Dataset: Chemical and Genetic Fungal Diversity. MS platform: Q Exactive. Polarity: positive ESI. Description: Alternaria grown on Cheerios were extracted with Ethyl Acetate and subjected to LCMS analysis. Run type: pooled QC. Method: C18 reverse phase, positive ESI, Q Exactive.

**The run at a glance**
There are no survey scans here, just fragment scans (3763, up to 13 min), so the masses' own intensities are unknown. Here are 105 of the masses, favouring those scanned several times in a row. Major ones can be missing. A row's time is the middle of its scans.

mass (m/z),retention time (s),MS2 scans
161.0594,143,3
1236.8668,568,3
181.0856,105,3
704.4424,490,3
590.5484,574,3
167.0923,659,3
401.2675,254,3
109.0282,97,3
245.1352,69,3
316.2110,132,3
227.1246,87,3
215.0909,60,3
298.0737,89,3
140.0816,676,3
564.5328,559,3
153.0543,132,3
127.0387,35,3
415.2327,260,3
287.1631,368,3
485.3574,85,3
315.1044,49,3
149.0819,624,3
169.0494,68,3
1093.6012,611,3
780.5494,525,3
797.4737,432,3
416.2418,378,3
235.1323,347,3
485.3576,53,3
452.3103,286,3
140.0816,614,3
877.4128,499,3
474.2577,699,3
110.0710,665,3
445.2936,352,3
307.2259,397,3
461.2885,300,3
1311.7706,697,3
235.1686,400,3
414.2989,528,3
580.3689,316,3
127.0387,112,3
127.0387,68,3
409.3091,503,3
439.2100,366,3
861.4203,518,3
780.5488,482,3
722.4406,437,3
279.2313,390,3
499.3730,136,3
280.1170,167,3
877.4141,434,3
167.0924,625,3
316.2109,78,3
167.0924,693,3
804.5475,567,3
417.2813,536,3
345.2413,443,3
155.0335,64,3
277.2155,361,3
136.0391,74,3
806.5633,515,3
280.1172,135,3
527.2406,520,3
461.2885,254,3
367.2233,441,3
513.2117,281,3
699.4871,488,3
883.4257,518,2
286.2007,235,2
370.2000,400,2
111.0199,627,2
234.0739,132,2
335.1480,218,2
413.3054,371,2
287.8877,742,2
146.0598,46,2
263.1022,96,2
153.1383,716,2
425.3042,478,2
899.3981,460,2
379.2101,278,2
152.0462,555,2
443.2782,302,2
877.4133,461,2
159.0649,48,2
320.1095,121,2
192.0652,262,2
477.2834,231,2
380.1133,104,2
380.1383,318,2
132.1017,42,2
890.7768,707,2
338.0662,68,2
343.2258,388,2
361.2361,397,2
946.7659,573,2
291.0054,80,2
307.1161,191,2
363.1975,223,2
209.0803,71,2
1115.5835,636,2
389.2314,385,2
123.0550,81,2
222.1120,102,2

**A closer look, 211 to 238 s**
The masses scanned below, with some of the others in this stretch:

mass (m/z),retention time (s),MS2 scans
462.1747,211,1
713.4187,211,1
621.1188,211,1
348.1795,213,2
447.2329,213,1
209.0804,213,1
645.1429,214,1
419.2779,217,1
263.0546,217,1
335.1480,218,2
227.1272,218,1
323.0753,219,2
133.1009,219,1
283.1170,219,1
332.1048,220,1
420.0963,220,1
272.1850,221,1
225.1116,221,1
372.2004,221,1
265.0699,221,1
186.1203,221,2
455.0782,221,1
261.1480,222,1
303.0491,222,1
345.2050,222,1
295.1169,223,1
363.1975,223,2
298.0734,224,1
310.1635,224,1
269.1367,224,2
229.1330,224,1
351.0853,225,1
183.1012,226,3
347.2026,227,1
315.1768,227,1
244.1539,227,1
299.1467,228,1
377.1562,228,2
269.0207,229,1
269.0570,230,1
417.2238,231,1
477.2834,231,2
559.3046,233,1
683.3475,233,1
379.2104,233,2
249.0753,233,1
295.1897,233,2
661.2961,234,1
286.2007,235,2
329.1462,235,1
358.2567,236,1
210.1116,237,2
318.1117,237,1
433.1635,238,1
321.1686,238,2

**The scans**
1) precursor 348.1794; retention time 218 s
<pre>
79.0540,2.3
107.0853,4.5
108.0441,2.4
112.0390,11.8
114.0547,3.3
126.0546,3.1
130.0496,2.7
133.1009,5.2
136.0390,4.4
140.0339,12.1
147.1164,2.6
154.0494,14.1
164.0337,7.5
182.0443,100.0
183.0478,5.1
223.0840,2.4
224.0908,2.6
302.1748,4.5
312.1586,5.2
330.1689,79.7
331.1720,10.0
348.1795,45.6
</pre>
C19H26NO5+; most likely C19H25NO5 as [M+H]+. No structure assigned. Estimated probability 0.99.
Peak assignments: 348.1795 C19H26NO5+ precursor; 330.1689 C19H24NO4+ (loss of H2O); 312.1586 C19H22NO3+ (loss of 2 H2O); 302.1748 C18H24NO3+ (loss of CH2O2); 182.0443 C8H8NO4+; 164.0337 C8H6NO3+; 154.0494 C7H8NO3+; 140.0339 C6H6NO3+; 136.0390 C7H6NO2+; 133.1009 C10H13+; 112.0390 C5H6NO2+; 107.0853 C8H11+

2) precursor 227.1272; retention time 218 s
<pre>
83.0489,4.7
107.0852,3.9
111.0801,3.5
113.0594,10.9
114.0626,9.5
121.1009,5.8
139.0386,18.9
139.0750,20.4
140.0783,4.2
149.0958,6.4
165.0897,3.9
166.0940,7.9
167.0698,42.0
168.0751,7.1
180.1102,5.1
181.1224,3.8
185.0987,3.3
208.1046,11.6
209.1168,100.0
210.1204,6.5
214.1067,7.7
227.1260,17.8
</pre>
C12H19O4+; most likely C12H18O4 as [M+H]+. No structure assigned. Estimated probability 0.97.
Structure candidates for C12H18O4 [M+H]+, most likely first: Scopupyrone, COc1cc(C(C)CC(C)O)oc(=O)c1C: 0.31; none of these: 0.69
Peak assignments: 227.1260 C12H19O4+ precursor; 209.1168 C12H17O3+ (loss of H2O); 167.0698 C9H11O3+ (loss of C3H8O); 149.0958 C10H13O+ (loss of C2H6O3); 139.0750 C8H11O2+ (loss of C4H8O2); 139.0386 C7H7O3+ (loss of C5H12O); 121.1009 C9H13+; 113.0594 C6H9O2+; 83.0489 C5H7O+

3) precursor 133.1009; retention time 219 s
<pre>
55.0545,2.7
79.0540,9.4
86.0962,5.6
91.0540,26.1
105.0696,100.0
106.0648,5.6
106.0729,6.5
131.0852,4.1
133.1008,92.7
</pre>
Ion formula C10H13+; adduct and structure open. Estimated probability 1.00.
Peak assignments: 133.1008 C10H13+ precursor; 105.0696 C8H9+ (loss of C2H4); 91.0540 C7H7+ (loss of C3H6); 79.0540 C6H7+ (loss of C4H6)

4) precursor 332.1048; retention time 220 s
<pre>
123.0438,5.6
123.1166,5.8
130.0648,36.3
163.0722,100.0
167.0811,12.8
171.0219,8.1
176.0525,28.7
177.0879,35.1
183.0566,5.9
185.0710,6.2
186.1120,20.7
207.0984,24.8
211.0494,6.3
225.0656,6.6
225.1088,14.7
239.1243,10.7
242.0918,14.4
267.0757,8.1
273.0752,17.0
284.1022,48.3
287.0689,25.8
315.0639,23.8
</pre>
Ion formula C16H18N3O3S+; adduct and structure open. This scan alone may not settle the call.

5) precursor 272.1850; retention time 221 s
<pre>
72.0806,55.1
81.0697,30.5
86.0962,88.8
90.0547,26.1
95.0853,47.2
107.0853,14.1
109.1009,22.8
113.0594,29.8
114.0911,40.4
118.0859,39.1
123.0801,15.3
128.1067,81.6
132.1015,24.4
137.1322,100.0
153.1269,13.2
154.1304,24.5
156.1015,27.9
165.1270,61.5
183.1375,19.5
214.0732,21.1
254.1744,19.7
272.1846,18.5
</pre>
C14H26NO4+; most likely C14H25NO4 as [M+H]+. No structure assigned. Estimated probability 0.84.
Peak assignments: 272.1846 C14H26NO4+ precursor; 254.1744 C14H24NO3+ (loss of H2O); 183.1375 C11H19O2+ (loss of C3H7NO2); 165.1270 C11H17O+; 156.1015 C8H14NO2+; 153.1269 C10H17O+; 137.1322 C10H17+; 132.1015 C6H14NO2+; 128.1067 C7H14NO+; 123.0801 C8H11O+; 118.0859 C5H12NO2+; 114.0911 C6H12NO+; 113.0594 C6H9O2+; 109.1009 C8H13+; 107.0853 C8H11+; 95.0853 C7H11+; 90.0547 C3H8NO2+; 86.0962 C5H12N+; 81.0697 C6H9+; 72.0806 C4H10N+

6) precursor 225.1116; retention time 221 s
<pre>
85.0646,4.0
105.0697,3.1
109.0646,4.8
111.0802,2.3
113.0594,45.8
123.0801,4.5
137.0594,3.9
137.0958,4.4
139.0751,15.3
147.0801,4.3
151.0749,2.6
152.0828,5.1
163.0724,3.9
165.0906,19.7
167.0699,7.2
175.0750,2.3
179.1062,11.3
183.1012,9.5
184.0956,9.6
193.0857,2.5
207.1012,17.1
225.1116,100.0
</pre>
Ion formula C12H17O4+; adduct and structure open. Estimated probability 1.00.
Peak assignments: 225.1116 C12H17O4+ precursor; 207.1012 C12H15O3+ (loss of H2O); 193.0857 C11H13O3+ (loss of CH4O); 183.1012 C10H15O3+ (loss of C2H2O); 179.1062 C11H15O2+ (loss of CH2O2); 175.0750 C11H11O2+; 167.0699 C9H11O3+ (loss of C3H6O); 165.0906 C10H13O2+ (loss of C2H4O2); 152.0828 C9H12O2+•; 151.0749 C9H11O2+ (loss of C3H6O2); 147.0801 C10H11O+ (loss of C2H6O3); 139.0751 C8H11O2+ (loss of C4H6O2); 137.0958 C9H13O+ (loss of C3H4O3); 137.0594 C8H9O2+ (loss of C4H8O2); 123.0801 C8H11O+; 113.0594 C6H9O2+; 111.0802 C7H11O+; 109.0646 C7H9O+; 105.0697 C8H9+; 85.0646 C5H9O+

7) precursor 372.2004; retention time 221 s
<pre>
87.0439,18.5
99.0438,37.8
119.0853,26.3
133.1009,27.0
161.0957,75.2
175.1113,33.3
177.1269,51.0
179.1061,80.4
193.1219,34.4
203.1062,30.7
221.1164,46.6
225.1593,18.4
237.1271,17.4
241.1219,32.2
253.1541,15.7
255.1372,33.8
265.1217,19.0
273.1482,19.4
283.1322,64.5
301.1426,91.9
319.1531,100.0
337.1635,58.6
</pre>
C18H30NO7+; most likely C18H26O7 as [M+NH4]+. No structure assigned. Estimated probability 0.99.
Peak assignments: 337.1635 C18H25O6+ (loss of H2O + NH3); 319.1531 C18H23O5+ (loss of 2 H2O + NH3); 301.1426 C18H21O4+; 283.1322 C18H19O3+; 273.1482 C17H21O3+; 255.1372 C17H19O2+; 241.1219 C16H17O2+; 237.1271 C17H17O+; 221.1164 C13H17O3+; 203.1062 C13H15O2+; 193.1219 C12H17O2+; 179.1061 C11H15O2+; 177.1269 C12H17O+; 175.1113 C12H15O+; 161.0957 C11H13O+; 133.1009 C10H13+; 119.0853 C9H11+; 99.0438 C5H7O2+; 87.0439 C4H7O2+

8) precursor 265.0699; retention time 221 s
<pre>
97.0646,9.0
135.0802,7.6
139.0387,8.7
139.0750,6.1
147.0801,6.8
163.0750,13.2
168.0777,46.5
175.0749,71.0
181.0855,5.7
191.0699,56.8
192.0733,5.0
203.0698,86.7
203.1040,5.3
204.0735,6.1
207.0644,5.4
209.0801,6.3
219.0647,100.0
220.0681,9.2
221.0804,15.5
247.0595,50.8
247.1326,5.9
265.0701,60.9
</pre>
C13H13O6+; most likely C13H12O6 as [M+H]+. No structure assigned. Estimated probability 0.92.
Structure candidates for C13H12O6 [M+H]+, most likely first: COc1cc(O)c2c(c1)C1OC(=O)CC1(C)OC2=O: 0.26; none of these: 0.74
Peak assignments: 265.0701 C13H13O6+ precursor; 247.0595 C13H11O5+ (loss of H2O); 221.0804 C12H13O4+ (loss of CO2); 219.0647 C12H11O4+ (loss of CH2O2); 209.0801 C11H13O4+ (loss of C2O2); 207.0644 C11H11O4+ (loss of C2H2O2); 203.0698 C12H11O3+ (loss of CH2O3); 191.0699 C11H11O3+ (loss of C2H2O3); 181.0855 C10H13O3+ (loss of C3O3); 175.0749 C11H11O2+ (loss of C2H2O4); 163.0750 C10H11O2+; 147.0801 C10H11O+; 139.0387 C7H7O3+; 135.0802 C9H11O+; 97.0646 C6H9O+

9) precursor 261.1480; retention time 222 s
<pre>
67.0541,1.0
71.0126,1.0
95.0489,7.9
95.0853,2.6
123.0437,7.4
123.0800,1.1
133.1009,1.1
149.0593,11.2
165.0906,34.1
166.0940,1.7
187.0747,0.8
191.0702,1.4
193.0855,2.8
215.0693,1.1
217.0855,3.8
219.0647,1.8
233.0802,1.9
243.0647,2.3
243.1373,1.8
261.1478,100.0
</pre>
Ion formula C16H21O3+; adduct and structure open. Estimated probability 0.99.
Peak assignments: 261.1478 C16H21O3+ precursor; 243.1373 C16H19O2+ (loss of H2O); 217.0855 C13H13O3+ (loss of C3H8); 193.0855 C11H13O3+ (loss of C5H8); 165.0906 C10H13O2+ (loss of C6H8O); 149.0593 C9H9O2+; 123.0437 C7H7O2+; 95.0853 C7H11+; 95.0489 C6H7O+

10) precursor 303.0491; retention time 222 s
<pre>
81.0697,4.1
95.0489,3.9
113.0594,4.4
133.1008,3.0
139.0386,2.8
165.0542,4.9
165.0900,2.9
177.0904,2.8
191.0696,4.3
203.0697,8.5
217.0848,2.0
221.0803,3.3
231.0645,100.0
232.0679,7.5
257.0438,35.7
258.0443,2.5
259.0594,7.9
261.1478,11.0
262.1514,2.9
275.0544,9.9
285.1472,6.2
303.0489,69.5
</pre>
Ion formula C15H11O7+; adduct and structure open. Estimated probability 1.00.
Peak assignments: 303.0489 C15H11O7+ precursor; 275.0544 C14H11O6+ (loss of CO); 259.0594 C14H11O5+ (loss of CO2); 257.0438 C14H9O5+ (loss of CH2O2); 231.0645 C13H11O4+ (loss of C2O3); 203.0697 C12H11O3+ (loss of C3O4)

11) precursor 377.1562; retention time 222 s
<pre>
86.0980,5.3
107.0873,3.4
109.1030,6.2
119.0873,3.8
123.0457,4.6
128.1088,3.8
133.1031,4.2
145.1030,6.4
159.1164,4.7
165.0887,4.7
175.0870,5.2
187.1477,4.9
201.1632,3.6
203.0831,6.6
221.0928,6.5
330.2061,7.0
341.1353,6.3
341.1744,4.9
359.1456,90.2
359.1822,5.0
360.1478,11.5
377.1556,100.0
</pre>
C18H26NaO7+; most likely C18H26O7 as [M+Na]+. No structure assigned. Estimated probability 0.94.
Peak assignments: 377.1556 C18H26NaO7+ precursor; 359.1456 C18H24NaO6+ (loss of H2O); 187.1477 C14H19+; 165.0887 C8H14NaO2+; 159.1164 C12H15+

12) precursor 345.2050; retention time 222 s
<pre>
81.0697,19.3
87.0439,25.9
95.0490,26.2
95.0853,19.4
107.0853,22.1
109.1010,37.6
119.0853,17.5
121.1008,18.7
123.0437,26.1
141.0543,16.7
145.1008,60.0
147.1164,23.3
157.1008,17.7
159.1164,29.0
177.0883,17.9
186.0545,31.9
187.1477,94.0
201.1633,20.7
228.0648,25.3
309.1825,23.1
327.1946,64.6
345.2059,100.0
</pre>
Ion formula C21H29O4+; adduct and structure open. Estimated probability 1.00.
Peak assignments: 345.2059 C21H29O4+ precursor; 327.1946 C21H27O3+ (loss of H2O); 201.1633 C15H21+; 187.1477 C14H19+; 159.1164 C12H15+; 157.1008 C12H13+; 147.1164 C11H15+; 145.1008 C11H13+; 141.0543 C7H9O3+; 123.0437 C7H7O2+; 121.1008 C9H13+; 119.0853 C9H11+; 109.1010 C8H13+; 107.0853 C8H11+; 95.0853 C7H11+; 95.0490 C6H7O+; 87.0439 C4H7O2+; 81.0697 C6H9+

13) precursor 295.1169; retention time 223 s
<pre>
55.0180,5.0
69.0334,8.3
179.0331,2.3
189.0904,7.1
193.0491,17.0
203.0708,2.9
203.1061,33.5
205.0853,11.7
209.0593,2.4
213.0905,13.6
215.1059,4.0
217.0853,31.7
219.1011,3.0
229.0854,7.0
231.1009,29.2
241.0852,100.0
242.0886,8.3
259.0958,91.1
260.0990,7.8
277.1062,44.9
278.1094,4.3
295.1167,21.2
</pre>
Ion formula C15H19O6+; adduct and structure open. Estimated probability 1.00.
Peak assignments: 295.1167 C15H19O6+ precursor; 277.1062 C15H17O5+ (loss of H2O); 259.0958 C15H15O4+ (loss of 2 H2O); 241.0852 C15H13O3+ (loss of 3 H2O); 231.1009 C14H15O3+ (loss of CH2O2 + H2O); 229.0854 C14H13O3+; 217.0853 C13H13O3+ (loss of C2H6O3); 213.0905 C14H13O2+; 205.0853 C12H13O3+ (loss of C3H6O3); 203.1061 C13H15O2+ (loss of C2H4O4); 193.0491 C10H9O4+; 189.0904 C12H13O2+; 69.0334 C4H5O+; 55.0180 C3H3O+

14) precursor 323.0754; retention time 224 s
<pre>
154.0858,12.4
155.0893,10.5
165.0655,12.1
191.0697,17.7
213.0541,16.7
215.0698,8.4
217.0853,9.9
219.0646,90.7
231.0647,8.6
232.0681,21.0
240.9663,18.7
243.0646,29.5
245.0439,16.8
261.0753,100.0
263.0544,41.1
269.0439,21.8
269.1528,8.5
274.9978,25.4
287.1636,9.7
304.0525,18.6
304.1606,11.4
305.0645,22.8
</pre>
C15H15O8+; most likely C15H14O8 as [M+H]+. No structure assigned. Estimated probability 0.95.
Structure candidates for C15H14O8 [M+H]+, most likely first: COc1cc(O)c(C(=O)O)c(C2=CC(=O)OC2(C)CC(=O)O)c1: 0.32; COc1cc(O)c2c(c1)C1(CC(=O)O)OC(=O)CC1(C)OC2=O: 0.08; COc1cc(O)c2c(c1)C(=CC(=O)O)C(C)(CC(=O)O)OC2=O: 0.06; none of these: 0.54
Peak assignments: 305.0645 C15H13O7+ (loss of H2O); 269.0439 C15H9O5+ (loss of 3 H2O); 263.0544 C13H11O6+ (loss of C2H4O2); 261.0753 C14H13O5+ (loss of CH2O3); 245.0439 C13H9O5+ (loss of C2H6O3); 243.0646 C14H11O4+ (loss of CH4O4); 231.0647 C13H11O4+ (loss of C2H4O4); 219.0646 C12H11O4+; 217.0853 C13H13O3+; 215.0698 C13H11O3+; 213.0541 C13H9O3+; 191.0697 C11H11O3+

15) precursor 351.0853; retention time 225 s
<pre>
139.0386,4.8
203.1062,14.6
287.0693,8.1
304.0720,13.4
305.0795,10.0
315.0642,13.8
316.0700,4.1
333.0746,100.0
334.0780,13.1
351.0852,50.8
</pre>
Ion formula C20H15O6+; adduct and structure open. Estimated probability 1.00.
Peak assignments: 351.0852 C20H15O6+ precursor; 333.0746 C20H13O5+ (loss of H2O); 315.0642 C20H11O4+ (loss of 2 H2O); 305.0795 C19H13O4+ (loss of CH2O2); 304.0720 C19H12O4+•; 287.0693 C19H11O3+ (loss of CH2O2 + H2O); 139.0386 C7H7O3+

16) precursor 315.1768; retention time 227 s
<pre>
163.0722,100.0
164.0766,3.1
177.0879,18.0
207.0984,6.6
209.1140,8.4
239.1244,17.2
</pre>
Ion formula C12H23N6O4+; adduct and structure open. Another ion of the same compound would help confirm this. Estimated probability 0.93.
Peak assignments: 239.1244 C9H15N6O2+ (loss of C3H8O2); 209.1140 C8H13N6O+; 163.0722 C6H7N6+

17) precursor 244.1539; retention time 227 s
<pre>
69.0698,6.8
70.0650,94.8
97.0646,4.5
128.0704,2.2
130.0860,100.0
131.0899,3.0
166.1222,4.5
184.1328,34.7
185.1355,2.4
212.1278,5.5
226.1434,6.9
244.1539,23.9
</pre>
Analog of 3-hydroxypentanoyl proline (CCC(O)CC(=O)N1CCCC1C(=O)O); mass difference +28.0313, +C2H4. So [M+H]+ of C12H21NO4. The scaffold is a hypothesis.
Peak assignments: 244.1539 C12H22NO4+ precursor; 226.1434 C12H20NO3+ (loss of H2O); 212.1278 C11H18NO3+ (loss of CH4O); 184.1328 C10H18NO2+ (loss of C2H4O2); 166.1222 C10H16NO+ (loss of C2H6O3); 130.0860 C6H12NO2+; 128.0704 C6H10NO2+; 97.0646 C6H9O+; 70.0650 C4H8N+

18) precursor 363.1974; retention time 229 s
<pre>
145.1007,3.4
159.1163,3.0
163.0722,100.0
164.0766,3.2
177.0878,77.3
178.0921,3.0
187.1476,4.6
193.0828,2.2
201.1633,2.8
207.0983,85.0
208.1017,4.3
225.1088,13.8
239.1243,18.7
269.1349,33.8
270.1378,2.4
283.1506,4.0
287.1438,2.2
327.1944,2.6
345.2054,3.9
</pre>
C13H27N6O6+; most likely C13H26N6O6 as [M+H]+. No structure assigned. Estimated probability 0.93.
Structure candidates for C13H26N6O6 [M+H]+, most likely first: COCN(CO)c1nc(N(CO)COC)nc(N(COC)COC)n1: 0.46; COCN(COC)c1nc(N(CO)CO)nc(N(COC)COC)n1: 0.23; none of these: 0.31
Peak assignments: 269.1349 C10H17N6O3+; 177.0878 C7H9N6+; 163.0722 C6H7N6+

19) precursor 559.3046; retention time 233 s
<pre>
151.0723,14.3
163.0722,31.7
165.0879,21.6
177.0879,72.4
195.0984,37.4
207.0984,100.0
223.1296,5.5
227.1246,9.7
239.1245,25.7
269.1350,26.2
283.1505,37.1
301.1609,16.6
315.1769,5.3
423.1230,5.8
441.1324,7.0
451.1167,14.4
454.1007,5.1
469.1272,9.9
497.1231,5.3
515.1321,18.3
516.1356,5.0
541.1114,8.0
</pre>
Ranked ion formulas (unconfirmed): C30H48NaO6S+ 0.10.

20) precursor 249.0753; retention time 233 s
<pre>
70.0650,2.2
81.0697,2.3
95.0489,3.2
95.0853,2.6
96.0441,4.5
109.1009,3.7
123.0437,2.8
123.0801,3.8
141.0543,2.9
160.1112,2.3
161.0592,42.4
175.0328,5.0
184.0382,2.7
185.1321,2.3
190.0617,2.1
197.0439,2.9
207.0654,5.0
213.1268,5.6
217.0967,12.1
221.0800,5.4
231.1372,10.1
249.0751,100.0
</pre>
Best ion formula, uncertain: C13H13O5+. This scan alone may not settle the call. Estimated probability 0.88.
Peak assignments: 249.0751 C13H13O5+ precursor; 221.0800 C12H13O4+ (loss of CO); 207.0654 C11H11O4+ (loss of C2H2O); 197.0439 C9H9O5+ (loss of C4H4); 161.0592 C10H9O2+ (loss of C3H4O3); 141.0543 C7H9O3+; 123.0437 C7H7O2+; 95.0489 C6H7O+; 81.0697 C6H9+

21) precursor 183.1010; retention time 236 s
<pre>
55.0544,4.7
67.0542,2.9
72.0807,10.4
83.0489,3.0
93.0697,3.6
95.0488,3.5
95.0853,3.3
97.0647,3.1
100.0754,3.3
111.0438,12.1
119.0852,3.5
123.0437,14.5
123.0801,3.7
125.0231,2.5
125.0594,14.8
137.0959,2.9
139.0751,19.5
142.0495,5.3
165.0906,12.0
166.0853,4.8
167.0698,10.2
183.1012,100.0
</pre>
C10H15O3+; most likely C10H14O3 as [M+H]+. No structure assigned. Estimated probability 0.84.
Peak assignments: 183.1012 C10H15O3+ precursor; 167.0698 C9H11O3+ (loss of CH4); 165.0906 C10H13O2+ (loss of H2O); 139.0751 C8H11O2+ (loss of C2H4O); 137.0959 C9H13O+ (loss of CH2O2); 125.0594 C7H9O2+ (loss of C3H6O); 125.0231 C6H5O3+ (loss of C4H10); 123.0801 C8H11O+ (loss of C2H4O2); 123.0437 C7H7O2+ (loss of C3H8O); 119.0852 C9H11+ (loss of CH2O2 + H2O); 111.0438 C6H7O2+ (loss of C4H8O); 97.0647 C6H9O+ (loss of C4H6O2); 95.0853 C7H11+ (loss of C3H4O3); 95.0488 C6H7O+ (loss of C4H8O2); 93.0697 C7H9+ (loss of C3H6O3); 83.0489 C5H7O+; 67.0542 C5H7+; 55.0544 C4H7+

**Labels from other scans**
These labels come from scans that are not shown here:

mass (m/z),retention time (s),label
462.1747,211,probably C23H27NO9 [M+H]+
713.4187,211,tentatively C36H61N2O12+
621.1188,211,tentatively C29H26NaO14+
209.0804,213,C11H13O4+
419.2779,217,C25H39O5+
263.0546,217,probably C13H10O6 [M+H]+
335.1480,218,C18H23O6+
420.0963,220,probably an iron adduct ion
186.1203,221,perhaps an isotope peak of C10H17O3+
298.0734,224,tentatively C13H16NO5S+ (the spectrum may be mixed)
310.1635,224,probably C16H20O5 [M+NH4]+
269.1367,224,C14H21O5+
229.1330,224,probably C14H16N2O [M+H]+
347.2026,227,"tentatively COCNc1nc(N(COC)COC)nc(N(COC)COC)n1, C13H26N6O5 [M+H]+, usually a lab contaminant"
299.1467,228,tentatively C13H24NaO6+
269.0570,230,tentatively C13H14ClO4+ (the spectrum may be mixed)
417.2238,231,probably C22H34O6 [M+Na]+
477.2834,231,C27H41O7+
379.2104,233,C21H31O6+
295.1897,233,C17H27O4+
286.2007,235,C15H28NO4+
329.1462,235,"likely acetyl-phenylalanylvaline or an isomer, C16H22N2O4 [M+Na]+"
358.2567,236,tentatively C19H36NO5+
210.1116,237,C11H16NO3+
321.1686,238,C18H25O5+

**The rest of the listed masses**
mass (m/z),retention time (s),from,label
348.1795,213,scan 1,probably C19H25NO5 [M+H]+
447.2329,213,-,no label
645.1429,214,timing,probably [2M+H]+ of the molecule that gives 323.0753 (C15H14O8)
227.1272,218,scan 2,probably C12H18O4 [M+H]+
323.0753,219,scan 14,probably C15H14O8 [M+H]+
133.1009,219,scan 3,C10H13+
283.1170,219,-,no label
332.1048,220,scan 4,probably C16H18N3O3S+
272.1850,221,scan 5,probably C14H25NO4 [M+H]+
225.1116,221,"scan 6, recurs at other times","C12H17O4+ (perhaps background, or a peak's tail)"
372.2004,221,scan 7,probably C18H26O7 [M+NH4]+
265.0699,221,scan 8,probably C13H12O6 [M+H]+
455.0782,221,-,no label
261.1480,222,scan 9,C16H21O3+
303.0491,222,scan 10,C15H11O7+
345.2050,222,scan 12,C21H29O4+
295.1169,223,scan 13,C15H19O6+
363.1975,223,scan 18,probably C13H26N6O6 [M+H]+
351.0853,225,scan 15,C20H15O6+
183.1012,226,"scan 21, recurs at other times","probably C10H14O3 [M+H]+ (perhaps background, or a peak's tail)"
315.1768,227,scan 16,probably C12H23N6O4+
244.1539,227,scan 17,probably C12H21NO4 [M+H]+
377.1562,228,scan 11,probably C18H26O7 [M+Na]+
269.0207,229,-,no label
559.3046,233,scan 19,no label
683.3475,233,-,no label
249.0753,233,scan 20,tentatively C13H13O5+
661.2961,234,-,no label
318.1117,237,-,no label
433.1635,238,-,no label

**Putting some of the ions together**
- At 219 s, 2 masses probably come from one molecule, C15H14O8: 323.0753 [M+H]+ and 645.1429 [2M+H]+.